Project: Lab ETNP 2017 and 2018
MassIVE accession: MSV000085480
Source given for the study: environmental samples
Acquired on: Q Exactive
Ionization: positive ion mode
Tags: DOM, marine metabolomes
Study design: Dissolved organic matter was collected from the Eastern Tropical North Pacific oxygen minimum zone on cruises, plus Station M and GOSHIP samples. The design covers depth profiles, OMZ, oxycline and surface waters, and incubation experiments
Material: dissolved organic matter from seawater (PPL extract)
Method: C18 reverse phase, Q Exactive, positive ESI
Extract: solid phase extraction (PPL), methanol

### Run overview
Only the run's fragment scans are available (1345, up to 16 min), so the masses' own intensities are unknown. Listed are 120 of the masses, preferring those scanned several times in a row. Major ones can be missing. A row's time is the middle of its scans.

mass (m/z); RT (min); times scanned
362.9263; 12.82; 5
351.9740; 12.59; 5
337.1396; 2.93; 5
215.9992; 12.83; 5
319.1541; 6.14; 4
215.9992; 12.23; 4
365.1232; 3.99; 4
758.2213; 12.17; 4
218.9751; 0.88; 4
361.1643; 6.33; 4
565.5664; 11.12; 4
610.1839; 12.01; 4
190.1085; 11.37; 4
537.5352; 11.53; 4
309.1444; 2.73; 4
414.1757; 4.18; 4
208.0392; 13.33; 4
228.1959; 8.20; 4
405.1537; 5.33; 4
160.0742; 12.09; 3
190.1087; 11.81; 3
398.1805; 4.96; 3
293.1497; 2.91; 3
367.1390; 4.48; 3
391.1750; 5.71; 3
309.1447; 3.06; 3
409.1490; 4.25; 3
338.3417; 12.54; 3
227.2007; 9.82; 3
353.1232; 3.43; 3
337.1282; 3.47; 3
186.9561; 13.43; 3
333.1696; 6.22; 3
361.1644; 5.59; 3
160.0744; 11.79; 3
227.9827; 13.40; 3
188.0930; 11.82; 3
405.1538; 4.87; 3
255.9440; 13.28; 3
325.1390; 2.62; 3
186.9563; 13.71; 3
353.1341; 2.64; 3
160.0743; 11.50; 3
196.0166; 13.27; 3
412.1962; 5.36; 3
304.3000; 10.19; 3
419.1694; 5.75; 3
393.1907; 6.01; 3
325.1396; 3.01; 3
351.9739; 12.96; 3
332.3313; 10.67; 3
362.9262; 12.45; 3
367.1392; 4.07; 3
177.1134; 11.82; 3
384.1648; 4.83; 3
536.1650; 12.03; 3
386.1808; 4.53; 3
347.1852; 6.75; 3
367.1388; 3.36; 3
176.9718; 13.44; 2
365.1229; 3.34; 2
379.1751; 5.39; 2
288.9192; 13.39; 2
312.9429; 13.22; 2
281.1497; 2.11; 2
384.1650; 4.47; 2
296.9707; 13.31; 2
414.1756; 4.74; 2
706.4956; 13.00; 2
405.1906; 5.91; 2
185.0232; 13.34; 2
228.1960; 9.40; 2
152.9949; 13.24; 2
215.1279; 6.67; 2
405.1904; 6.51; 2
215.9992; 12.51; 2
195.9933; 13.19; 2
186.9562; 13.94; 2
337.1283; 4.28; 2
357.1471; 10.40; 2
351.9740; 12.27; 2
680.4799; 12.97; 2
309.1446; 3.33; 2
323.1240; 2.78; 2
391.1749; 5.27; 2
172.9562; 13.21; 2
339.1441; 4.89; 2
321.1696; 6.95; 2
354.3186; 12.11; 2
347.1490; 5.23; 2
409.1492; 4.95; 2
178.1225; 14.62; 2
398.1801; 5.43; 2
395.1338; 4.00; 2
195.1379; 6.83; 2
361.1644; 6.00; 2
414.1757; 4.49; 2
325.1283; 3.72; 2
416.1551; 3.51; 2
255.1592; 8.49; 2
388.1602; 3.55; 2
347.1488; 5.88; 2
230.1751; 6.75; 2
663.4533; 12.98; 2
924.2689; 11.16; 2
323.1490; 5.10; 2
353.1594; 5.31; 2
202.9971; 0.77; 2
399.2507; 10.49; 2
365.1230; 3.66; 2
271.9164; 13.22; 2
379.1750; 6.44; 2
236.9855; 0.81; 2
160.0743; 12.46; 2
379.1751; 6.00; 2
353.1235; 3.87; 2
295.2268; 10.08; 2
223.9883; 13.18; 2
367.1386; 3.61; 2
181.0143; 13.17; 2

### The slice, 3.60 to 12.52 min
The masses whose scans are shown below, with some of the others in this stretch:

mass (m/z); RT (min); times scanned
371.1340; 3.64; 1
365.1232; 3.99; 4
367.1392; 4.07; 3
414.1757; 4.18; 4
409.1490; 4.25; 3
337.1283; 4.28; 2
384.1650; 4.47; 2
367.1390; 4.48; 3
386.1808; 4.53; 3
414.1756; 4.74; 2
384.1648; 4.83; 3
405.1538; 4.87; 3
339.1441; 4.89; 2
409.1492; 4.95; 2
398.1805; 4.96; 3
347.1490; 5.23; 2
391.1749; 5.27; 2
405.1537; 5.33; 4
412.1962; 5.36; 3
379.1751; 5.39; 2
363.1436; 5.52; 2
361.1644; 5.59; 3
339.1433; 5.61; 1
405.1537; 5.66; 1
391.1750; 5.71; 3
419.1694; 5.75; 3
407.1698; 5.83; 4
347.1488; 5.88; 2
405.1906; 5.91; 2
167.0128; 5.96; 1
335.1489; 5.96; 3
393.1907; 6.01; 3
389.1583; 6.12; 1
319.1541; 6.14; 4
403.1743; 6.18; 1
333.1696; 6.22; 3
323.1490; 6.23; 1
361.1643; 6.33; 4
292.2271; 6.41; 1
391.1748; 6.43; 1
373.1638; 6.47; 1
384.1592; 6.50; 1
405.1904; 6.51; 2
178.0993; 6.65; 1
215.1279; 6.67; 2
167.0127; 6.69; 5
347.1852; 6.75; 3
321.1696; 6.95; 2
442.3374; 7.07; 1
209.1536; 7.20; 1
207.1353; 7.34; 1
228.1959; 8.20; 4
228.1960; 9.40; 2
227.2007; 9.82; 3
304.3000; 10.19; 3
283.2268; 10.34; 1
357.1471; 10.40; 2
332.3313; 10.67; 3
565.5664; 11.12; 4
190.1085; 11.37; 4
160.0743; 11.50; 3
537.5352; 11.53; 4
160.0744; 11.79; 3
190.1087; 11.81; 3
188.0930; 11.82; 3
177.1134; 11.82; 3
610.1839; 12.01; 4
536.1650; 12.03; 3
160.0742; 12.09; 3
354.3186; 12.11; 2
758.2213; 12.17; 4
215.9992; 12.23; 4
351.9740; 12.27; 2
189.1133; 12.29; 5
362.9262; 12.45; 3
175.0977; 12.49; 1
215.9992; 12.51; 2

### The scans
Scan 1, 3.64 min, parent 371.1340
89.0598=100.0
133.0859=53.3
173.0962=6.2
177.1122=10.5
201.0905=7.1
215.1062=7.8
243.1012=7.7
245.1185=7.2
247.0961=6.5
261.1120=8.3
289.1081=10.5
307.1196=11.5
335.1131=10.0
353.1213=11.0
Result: Likely formula C17H22O9 ([M+H]+, ion C17H23O9+). Estimated probability 0.89.
Fragment ions:
  89.0598 C4H9O2+
  133.0859 C6H13O3+
  173.0962 C12H13O+
  177.1122 C8H17O4+
  201.0905 C13H13O2+
  215.1062 C14H15O2+
  243.1012 C15H15O3+
  247.0961 C14H15O4+
  261.1120 C15H17O4+
  289.1081 C16H17O5+
  335.1131 C17H19O7+

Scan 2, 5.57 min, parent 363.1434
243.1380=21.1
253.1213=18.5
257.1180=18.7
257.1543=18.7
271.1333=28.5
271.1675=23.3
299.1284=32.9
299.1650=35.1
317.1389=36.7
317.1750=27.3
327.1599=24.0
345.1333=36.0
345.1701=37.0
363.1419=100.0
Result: Likely formula C19H22O7 ([M+H]+, ion C19H23O7+). Estimated probability 0.91.
Fragment ions:
  243.1380 C16H19O2+
  257.1180 C16H17O3+
  257.1543 C17H21O2+
  271.1333 C17H19O3+
  299.1284 C18H19O4+
  317.1389 C18H21O5+
  345.1333 C19H21O6+
  363.1419 C19H23O7+ (precursor)

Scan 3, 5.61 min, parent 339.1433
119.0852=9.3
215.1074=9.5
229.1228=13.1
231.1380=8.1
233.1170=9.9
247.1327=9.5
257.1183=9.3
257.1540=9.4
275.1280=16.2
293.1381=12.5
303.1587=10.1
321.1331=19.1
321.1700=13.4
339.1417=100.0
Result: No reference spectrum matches. No formula scored well. Losses from the precursor: H2O to 321.1331, CH2O2 to 293.1381, CH2O2 + H2O to 275.1280. Low-mass fragments fit 119.0852 C9H11+.

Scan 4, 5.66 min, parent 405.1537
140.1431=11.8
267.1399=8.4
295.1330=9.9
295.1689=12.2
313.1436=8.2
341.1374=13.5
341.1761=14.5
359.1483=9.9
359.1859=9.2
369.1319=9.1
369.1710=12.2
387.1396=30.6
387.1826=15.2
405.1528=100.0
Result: Likely metal adduct ion. Estimated probability 0.74.

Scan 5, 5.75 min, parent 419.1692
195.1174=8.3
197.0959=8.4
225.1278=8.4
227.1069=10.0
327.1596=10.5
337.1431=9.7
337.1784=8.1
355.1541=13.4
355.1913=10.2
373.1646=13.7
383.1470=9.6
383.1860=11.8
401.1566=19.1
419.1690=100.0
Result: Composition C22H27O8+; not identified further. A better scan would help confirm this. Estimated probability 0.91.
Fragment ions:
  195.1174 C15H15+
  197.0959 C14H13O+
  225.1278 C16H17O+
  227.1069 C15H15O2+
  327.1596 C20H23O4+
  337.1431 C21H21O4+
  355.1541 C21H23O5+
  373.1646 C21H25O6+
  419.1690 C22H27O8+ (precursor)

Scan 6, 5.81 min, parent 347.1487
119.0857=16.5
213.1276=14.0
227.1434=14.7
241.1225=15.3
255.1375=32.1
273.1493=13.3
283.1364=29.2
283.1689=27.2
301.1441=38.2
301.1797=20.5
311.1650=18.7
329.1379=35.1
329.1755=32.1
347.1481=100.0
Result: Likely formula C19H22O6 ([M+H]+, ion C19H23O6+). Estimated probability 0.77.
Fragment ions:
  119.0857 C9H11+
  213.1276 C15H17O+
  227.1434 C16H19O+
  241.1225 C16H17O2+
  255.1375 C17H19O2+
  273.1493 C17H21O3+
  301.1441 C18H21O4+
  329.1379 C19H21O5+
  347.1481 C19H23O6+ (precursor)
Possible structures for C19H22O6 [M+H]+ (probability):
  17% Gibberellic acid, C=C1CC23CC1(O)CCC2C12C=CC(O)C(C)(C(=O)O1)C2C3C(=O)O
  6% Ponalactone A, CC(C)C1OC(=O)C=C2C1=CC1OC(=O)C3(C)C(O)C4OC4C2(C)C13
  77% not listed

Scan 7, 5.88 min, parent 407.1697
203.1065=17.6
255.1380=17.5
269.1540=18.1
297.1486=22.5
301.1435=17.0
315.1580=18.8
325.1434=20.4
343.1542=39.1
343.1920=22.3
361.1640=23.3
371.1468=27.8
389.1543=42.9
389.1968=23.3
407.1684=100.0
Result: Likely formula C21H26O8 ([M+H]+, ion C21H27O8+). Estimated probability 0.83.
Fragment ions:
  203.1065 C13H15O2+
  255.1380 C17H19O2+
  269.1540 C18H21O2+
  297.1486 C19H21O3+
  301.1435 C18H21O4+
  325.1434 C20H21O4+
  343.1542 C20H23O5+
  361.1640 C20H25O6+
  407.1684 C21H27O8+ (precursor)

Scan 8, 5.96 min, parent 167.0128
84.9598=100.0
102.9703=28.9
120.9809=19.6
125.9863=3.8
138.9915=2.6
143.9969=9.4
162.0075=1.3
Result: Likely inorganic or metal-containing ion. Estimated probability 0.80.

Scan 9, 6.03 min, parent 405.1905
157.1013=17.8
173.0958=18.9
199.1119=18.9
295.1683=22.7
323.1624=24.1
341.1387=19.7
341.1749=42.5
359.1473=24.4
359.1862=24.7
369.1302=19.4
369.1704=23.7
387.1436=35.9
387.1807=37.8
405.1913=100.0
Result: Likely formula C22H28O7 ([M+H]+, ion C22H29O7+). Estimated probability 0.84.
Fragment ions:
  157.1013 C12H13+
  173.0958 C12H13O+
  199.1119 C14H15O+
  341.1387 C20H21O5+
  341.1749 C21H25O4+
  359.1862 C21H27O5+
  369.1704 C22H25O5+
  387.1807 C22H27O6+
  405.1913 C22H29O7+ (precursor)

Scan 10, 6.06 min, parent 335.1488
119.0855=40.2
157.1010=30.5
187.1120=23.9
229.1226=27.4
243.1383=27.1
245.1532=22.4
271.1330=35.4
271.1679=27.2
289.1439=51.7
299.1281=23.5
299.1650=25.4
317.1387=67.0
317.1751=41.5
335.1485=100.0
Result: Likely formula C18H22O6 ([M+H]+, ion C18H23O6+). Estimated probability 0.73.
Fragment ions:
  119.0855 C9H11+
  157.1010 C12H13+
  187.1120 C13H15O+
  229.1226 C15H17O2+
  243.1383 C16H19O2+
  245.1532 C16H21O2+
  271.1330 C17H19O3+
  289.1439 C17H21O4+
  299.1281 C18H19O4+
  317.1387 C18H21O5+
  335.1485 C18H23O6+ (precursor)

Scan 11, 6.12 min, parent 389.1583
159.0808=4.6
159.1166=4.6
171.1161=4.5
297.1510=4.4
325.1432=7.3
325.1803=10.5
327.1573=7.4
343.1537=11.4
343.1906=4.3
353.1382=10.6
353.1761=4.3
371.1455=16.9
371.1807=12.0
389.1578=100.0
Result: Tentative composition C21H25O7+. A better scan would help confirm this. Estimated probability 0.85.
Fragment ions:
  159.0808 C11H11O+
  159.1166 C12H15+
  171.1161 C13H15+
  325.1432 C20H21O4+
  343.1537 C20H23O5+
  353.1382 C21H21O5+
  389.1578 C21H25O7+ (precursor)

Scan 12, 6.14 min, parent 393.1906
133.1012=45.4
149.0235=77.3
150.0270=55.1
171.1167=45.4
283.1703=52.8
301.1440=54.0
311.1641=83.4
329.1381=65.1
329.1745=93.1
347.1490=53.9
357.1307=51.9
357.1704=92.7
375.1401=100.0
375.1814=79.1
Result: Likely formula C21H28O7 ([M+H]+, ion C21H29O7+). Estimated probability 0.84. Class: Prenol lipids. A better scan would help confirm this.
Fragment ions:
  133.1012 C10H13+
  149.0235 C8H5O3+
  171.1167 C13H15+
  283.1703 C19H23O2+
  301.1440 C18H21O4+
  311.1641 C20H23O3+
  329.1381 C19H21O5+
  329.1745 C20H25O4+
  347.1490 C19H23O6+
  357.1704 C21H25O5+
  375.1814 C21H27O6+

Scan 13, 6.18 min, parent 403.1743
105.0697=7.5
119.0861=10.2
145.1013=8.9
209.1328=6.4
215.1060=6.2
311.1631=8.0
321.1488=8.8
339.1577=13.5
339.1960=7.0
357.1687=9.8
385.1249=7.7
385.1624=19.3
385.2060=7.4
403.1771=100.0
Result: Tentative composition C22H27O7+. A better scan would help confirm this. Estimated probability 0.75.
Fragment ions:
  105.0697 C8H9+
  119.0861 C9H11+
  145.1013 C11H13+
  209.1328 C16H17+
  215.1060 C14H15O2+
  321.1488 C21H21O3+
  357.1687 C21H25O5+
  403.1771 C22H27O7+ (precursor)

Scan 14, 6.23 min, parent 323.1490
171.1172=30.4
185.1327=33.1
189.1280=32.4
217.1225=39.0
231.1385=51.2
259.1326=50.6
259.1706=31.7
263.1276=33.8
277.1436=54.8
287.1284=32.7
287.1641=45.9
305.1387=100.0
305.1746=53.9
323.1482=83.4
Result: Likely formula C17H22O6 ([M+H]+, ion C17H23O6+). Estimated probability 0.88.
Fragment ions:
  171.1172 C13H15+
  185.1327 C14H17+
  189.1280 C13H17O+
  217.1225 C14H17O2+
  231.1385 C15H19O2+
  259.1326 C16H19O3+
  263.1276 C15H19O4+
  277.1436 C16H21O4+
  287.1284 C17H19O4+
  305.1387 C17H21O5+
  323.1482 C17H23O6+ (precursor)

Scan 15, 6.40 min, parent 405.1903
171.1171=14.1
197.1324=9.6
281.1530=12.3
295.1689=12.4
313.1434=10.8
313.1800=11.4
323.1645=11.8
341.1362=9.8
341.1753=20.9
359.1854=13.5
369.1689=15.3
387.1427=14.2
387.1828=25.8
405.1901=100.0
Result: Composition C22H29O7+; not identified further. Estimated probability 0.95.
Fragment ions:
  171.1171 C13H15+
  197.1324 C15H17+
  281.1530 C19H21O2+
  295.1689 C20H23O2+
  313.1434 C19H21O4+
  313.1800 C20H25O3+
  323.1645 C21H23O3+
  341.1753 C21H25O4+
  359.1854 C21H27O5+
  369.1689 C22H25O5+
  405.1901 C22H29O7+ (precursor)

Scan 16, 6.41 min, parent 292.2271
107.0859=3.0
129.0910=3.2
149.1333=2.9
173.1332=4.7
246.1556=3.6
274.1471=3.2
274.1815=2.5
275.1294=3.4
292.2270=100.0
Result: Composition C18H30NO2+; not identified further. Estimated probability 0.95.
Fragment ions:
  107.0859 C8H11+
  129.0910 C7H13O2+
  149.1333 C11H17+
  173.1332 C13H17+
  292.2270 C18H30NO2+ (precursor)

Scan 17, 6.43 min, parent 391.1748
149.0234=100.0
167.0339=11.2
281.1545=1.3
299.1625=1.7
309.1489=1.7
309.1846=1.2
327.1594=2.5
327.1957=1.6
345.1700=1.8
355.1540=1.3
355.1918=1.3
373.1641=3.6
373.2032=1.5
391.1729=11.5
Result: Likely formula C21H26O7 ([M+H]+, ion C21H27O7+). A better scan would help confirm this. Estimated probability 0.72.
Fragment ions:
  149.0234 C8H5O3+
  167.0339 C8H7O4+
  391.1729 C21H27O7+ (precursor)

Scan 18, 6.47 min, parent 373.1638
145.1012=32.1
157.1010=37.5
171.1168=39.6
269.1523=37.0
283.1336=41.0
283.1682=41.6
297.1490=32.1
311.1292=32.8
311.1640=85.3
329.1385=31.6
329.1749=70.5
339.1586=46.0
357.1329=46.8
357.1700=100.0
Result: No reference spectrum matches. Formula candidates: C21H25O6+ 0.28. Losses from the precursor: CO2 to 329.1749. Low-mass fragments fit 171.1168 C13H15+, 157.1010 C12H13+, 145.1012 C11H13+.

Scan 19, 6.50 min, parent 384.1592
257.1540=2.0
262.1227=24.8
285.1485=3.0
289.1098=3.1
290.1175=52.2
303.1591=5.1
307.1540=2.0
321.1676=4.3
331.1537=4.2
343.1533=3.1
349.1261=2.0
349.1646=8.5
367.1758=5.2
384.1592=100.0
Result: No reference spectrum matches. Formula candidates: C17H26N3O5S+ 0.41.

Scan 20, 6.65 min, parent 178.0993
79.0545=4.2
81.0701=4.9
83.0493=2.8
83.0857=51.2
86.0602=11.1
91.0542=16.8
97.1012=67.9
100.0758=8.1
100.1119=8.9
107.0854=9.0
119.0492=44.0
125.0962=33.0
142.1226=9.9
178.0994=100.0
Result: Tentatively 8-chlorooctanamide, NC(=O)CCCCCCCCl (C8H16ClNO, [M+H]+). Estimated probability 0.63. Class: Fatty Acyls.
Fragment ions:
  79.0545 C6H7+
  81.0701 C6H9+
  83.0493 C5H7O+
  83.0857 C6H11+
  86.0602 C4H8NO+
  97.1012 C7H13+
  100.0758 C5H10NO+
  100.1119 C6H14N+
  142.1226 C8H16NO+
  178.0994 C8H17ClNO+ (precursor)
Possible structures for C8H16ClNO [M+H]+ (probability):
  63% 8-chlorooctanamide, NC(=O)CCCCCCCCl
  37% not listed

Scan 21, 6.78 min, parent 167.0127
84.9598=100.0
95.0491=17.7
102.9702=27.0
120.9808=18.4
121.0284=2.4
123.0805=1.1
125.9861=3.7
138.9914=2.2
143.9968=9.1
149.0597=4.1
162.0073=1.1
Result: Likely inorganic or metal-containing ion. Estimated probability 0.80.

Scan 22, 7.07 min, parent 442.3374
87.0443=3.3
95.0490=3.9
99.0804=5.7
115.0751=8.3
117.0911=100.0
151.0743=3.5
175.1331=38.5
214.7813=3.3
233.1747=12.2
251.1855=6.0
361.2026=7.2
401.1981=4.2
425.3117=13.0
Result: [M+NH4]+ of C21H44O8, probably PPG (7), CC(O)COC(C)COC(C)COC(C)COC(C)COC(C)COC(C)CO. Estimated probability 0.75. Class: Organooxygen compounds.
Fragment ions:
  99.0804 C6H11O+
  115.0751 C6H11O2+
  117.0911 C6H13O2+
  175.1331 C9H19O3+
  233.1747 C12H25O4+
  251.1855 C12H27O5+
  425.3117 C21H45O8+
Possible structures for C21H44O8 [M+NH4]+ (probability):
  75% PPG (7), CC(O)COC(C)COC(C)COC(C)COC(C)COC(C)COC(C)CO
  4% CC(O)COCC(C)OCC(C)OCC(C)OCC(C)OCC(C)OCC(C)O
  21% not listed

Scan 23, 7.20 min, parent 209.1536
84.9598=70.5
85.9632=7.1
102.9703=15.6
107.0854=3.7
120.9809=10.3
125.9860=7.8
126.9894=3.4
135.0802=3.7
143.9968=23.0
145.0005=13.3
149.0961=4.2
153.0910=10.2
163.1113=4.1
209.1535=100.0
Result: Composition C13H21O2+; not identified further. A better scan would help confirm this. Much of the strong signal is not assigned to this ion.

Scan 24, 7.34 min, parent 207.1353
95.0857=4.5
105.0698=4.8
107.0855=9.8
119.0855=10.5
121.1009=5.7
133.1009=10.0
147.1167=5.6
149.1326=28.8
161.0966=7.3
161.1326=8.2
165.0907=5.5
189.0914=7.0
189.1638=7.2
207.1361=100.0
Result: Likely formula C11H20O2 ([M+Na]+, ion C11H20NaO2+). Another ion of the same compound would help confirm this. Estimated probability 0.78.
Fragment ions:
  95.0857 C7H11+
  105.0698 C8H9+
  107.0855 C8H11+
  119.0855 C9H11+
  121.1009 C9H13+
  133.1009 C10H13+
  147.1167 C11H15+
  149.1326 C11H17+
  207.1361 C11H20NaO2+ (precursor)

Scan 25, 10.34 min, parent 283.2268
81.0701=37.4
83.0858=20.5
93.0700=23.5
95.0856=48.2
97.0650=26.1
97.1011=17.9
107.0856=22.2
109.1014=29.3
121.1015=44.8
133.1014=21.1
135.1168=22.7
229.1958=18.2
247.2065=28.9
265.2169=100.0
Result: Composition C17H31O3+; not identified further. Estimated probability 0.99.
Fragment ions:
  81.0701 C6H9+
  83.0858 C6H11+
  93.0700 C7H9+
  95.0856 C7H11+
  97.0650 C6H9O+
  97.1011 C7H13+
  107.0856 C8H11+
  109.1014 C8H13+
  121.1015 C9H13+
  133.1014 C10H13+
  135.1168 C10H15+
  229.1958 C17H25+
  247.2065 C17H27O+
  265.2169 C17H29O2+

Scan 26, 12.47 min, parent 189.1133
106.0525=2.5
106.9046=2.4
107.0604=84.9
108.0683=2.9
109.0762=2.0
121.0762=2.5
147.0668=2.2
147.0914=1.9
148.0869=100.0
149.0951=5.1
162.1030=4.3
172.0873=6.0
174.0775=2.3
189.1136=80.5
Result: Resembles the [M+H-H2O]+ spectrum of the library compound (CCc1noc(C2CN=CNC2)n1, m/z 163.0978); the precursor differs by +C2H2. That gives C10H13N4+. Treat the relationship as a lead only.
Fragment ions:
  107.0604 C6H7N2+
  121.0762 C7H9N2+
  147.0914 C9H11N2+
  148.0869 C8H10N3+
  162.1030 C9H12N3+
  189.1136 C10H13N4+ (precursor)

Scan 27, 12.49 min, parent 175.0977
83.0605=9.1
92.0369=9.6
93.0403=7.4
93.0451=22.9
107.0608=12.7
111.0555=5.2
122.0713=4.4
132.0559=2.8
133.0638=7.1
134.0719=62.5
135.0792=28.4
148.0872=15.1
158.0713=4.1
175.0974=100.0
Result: Composition C9H11N4+; not identified further. Estimated probability 0.97.
Fragment ions:
  83.0605 C4H7N2+
  92.0369 C5H4N2+•
  93.0451 C5H5N2+
  107.0608 C6H7N2+
  122.0713 C6H8N3+
  132.0559 C7H6N3+
  133.0638 C7H7N3+•
  134.0719 C7H8N3+
  135.0792 C7H9N3+•
  148.0872 C8H10N3+
  158.0713 C9H8N3+
  175.0974 C9H11N4+ (precursor)

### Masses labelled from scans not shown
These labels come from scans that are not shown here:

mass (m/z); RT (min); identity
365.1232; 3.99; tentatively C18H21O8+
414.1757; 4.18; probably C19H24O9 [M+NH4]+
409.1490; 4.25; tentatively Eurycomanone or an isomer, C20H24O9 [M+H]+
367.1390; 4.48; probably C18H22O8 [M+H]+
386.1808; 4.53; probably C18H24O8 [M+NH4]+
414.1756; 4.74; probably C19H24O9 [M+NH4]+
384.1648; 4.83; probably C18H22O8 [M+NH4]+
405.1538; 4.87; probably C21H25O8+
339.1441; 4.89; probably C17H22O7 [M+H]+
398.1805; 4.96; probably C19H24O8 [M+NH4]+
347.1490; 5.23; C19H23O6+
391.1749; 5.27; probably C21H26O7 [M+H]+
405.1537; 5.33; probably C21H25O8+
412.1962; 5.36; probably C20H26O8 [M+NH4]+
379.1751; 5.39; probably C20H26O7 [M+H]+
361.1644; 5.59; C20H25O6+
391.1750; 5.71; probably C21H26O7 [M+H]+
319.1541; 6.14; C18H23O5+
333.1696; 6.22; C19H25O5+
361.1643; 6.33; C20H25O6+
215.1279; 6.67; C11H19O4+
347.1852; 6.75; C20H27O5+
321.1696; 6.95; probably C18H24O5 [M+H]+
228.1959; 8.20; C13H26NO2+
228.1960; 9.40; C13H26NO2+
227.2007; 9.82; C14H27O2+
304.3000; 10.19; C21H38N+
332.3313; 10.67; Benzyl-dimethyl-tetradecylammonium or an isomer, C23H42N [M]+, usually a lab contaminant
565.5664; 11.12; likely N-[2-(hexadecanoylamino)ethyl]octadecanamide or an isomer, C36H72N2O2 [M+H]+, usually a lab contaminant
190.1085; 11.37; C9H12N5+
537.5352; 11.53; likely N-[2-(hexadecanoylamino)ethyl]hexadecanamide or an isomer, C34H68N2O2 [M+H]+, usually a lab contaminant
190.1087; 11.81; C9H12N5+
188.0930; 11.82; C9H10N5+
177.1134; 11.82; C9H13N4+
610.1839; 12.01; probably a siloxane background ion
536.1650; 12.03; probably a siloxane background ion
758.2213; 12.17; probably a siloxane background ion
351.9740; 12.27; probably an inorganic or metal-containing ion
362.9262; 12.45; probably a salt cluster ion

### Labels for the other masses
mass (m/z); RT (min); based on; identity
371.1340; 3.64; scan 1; probably C17H22O9 [M+H]+
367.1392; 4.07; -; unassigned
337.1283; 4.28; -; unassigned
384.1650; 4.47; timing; probably [M+NH4]+ of the molecule that gives 367.1390 (C18H22O8)
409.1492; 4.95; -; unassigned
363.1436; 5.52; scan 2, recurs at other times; probably C19H22O7 [M+H]+ (perhaps background, or a peak's tail)
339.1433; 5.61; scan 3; unassigned
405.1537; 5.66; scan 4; probably a metal adduct ion
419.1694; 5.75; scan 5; probably C22H27O8+
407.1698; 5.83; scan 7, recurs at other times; probably C21H26O8 [M+H]+ (perhaps background, or a peak's tail)
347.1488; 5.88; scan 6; probably C19H22O6 [M+H]+
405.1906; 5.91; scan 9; probably C22H28O7 [M+H]+
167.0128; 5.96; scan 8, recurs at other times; probably an inorganic or metal-containing ion (perhaps background, or a peak's tail)
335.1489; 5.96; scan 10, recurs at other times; probably C18H22O6 [M+H]+ (perhaps background, or a peak's tail)
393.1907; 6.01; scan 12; probably C21H28O7 [M+H]+
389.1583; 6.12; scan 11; tentatively C21H25O7+
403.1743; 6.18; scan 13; tentatively C22H27O7+
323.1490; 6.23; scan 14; probably C17H22O6 [M+H]+
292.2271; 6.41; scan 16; C18H30NO2+
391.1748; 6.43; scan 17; probably C21H26O7 [M+H]+
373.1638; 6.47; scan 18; unassigned
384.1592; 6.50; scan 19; unassigned
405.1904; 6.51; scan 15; C22H29O7+
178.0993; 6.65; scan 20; tentatively 8-chlorooctanamide, C8H16ClNO [M+H]+
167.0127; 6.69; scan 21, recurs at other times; probably an inorganic or metal-containing ion (perhaps background, or a peak's tail)
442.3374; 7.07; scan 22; likely PPG (7), C21H44O8 [M+NH4]+, usually a lab contaminant
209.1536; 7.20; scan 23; probably C13H21O2+ (the spectrum may be mixed)
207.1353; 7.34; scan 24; probably C11H20O2 [M+Na]+
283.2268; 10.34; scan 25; C17H31O3+
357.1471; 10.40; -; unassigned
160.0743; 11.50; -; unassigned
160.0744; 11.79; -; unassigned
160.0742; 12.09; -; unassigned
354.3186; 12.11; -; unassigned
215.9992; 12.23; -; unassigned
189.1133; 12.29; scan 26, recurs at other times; C10H13N4+ (perhaps background, or a peak's tail)
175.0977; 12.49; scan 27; C9H11N4+
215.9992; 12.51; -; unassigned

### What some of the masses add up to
- At 4.48 min, 2 masses probably come from one molecule, C18H22O8: 367.1390 [M+H]+ and 384.1650 [M+NH4]+.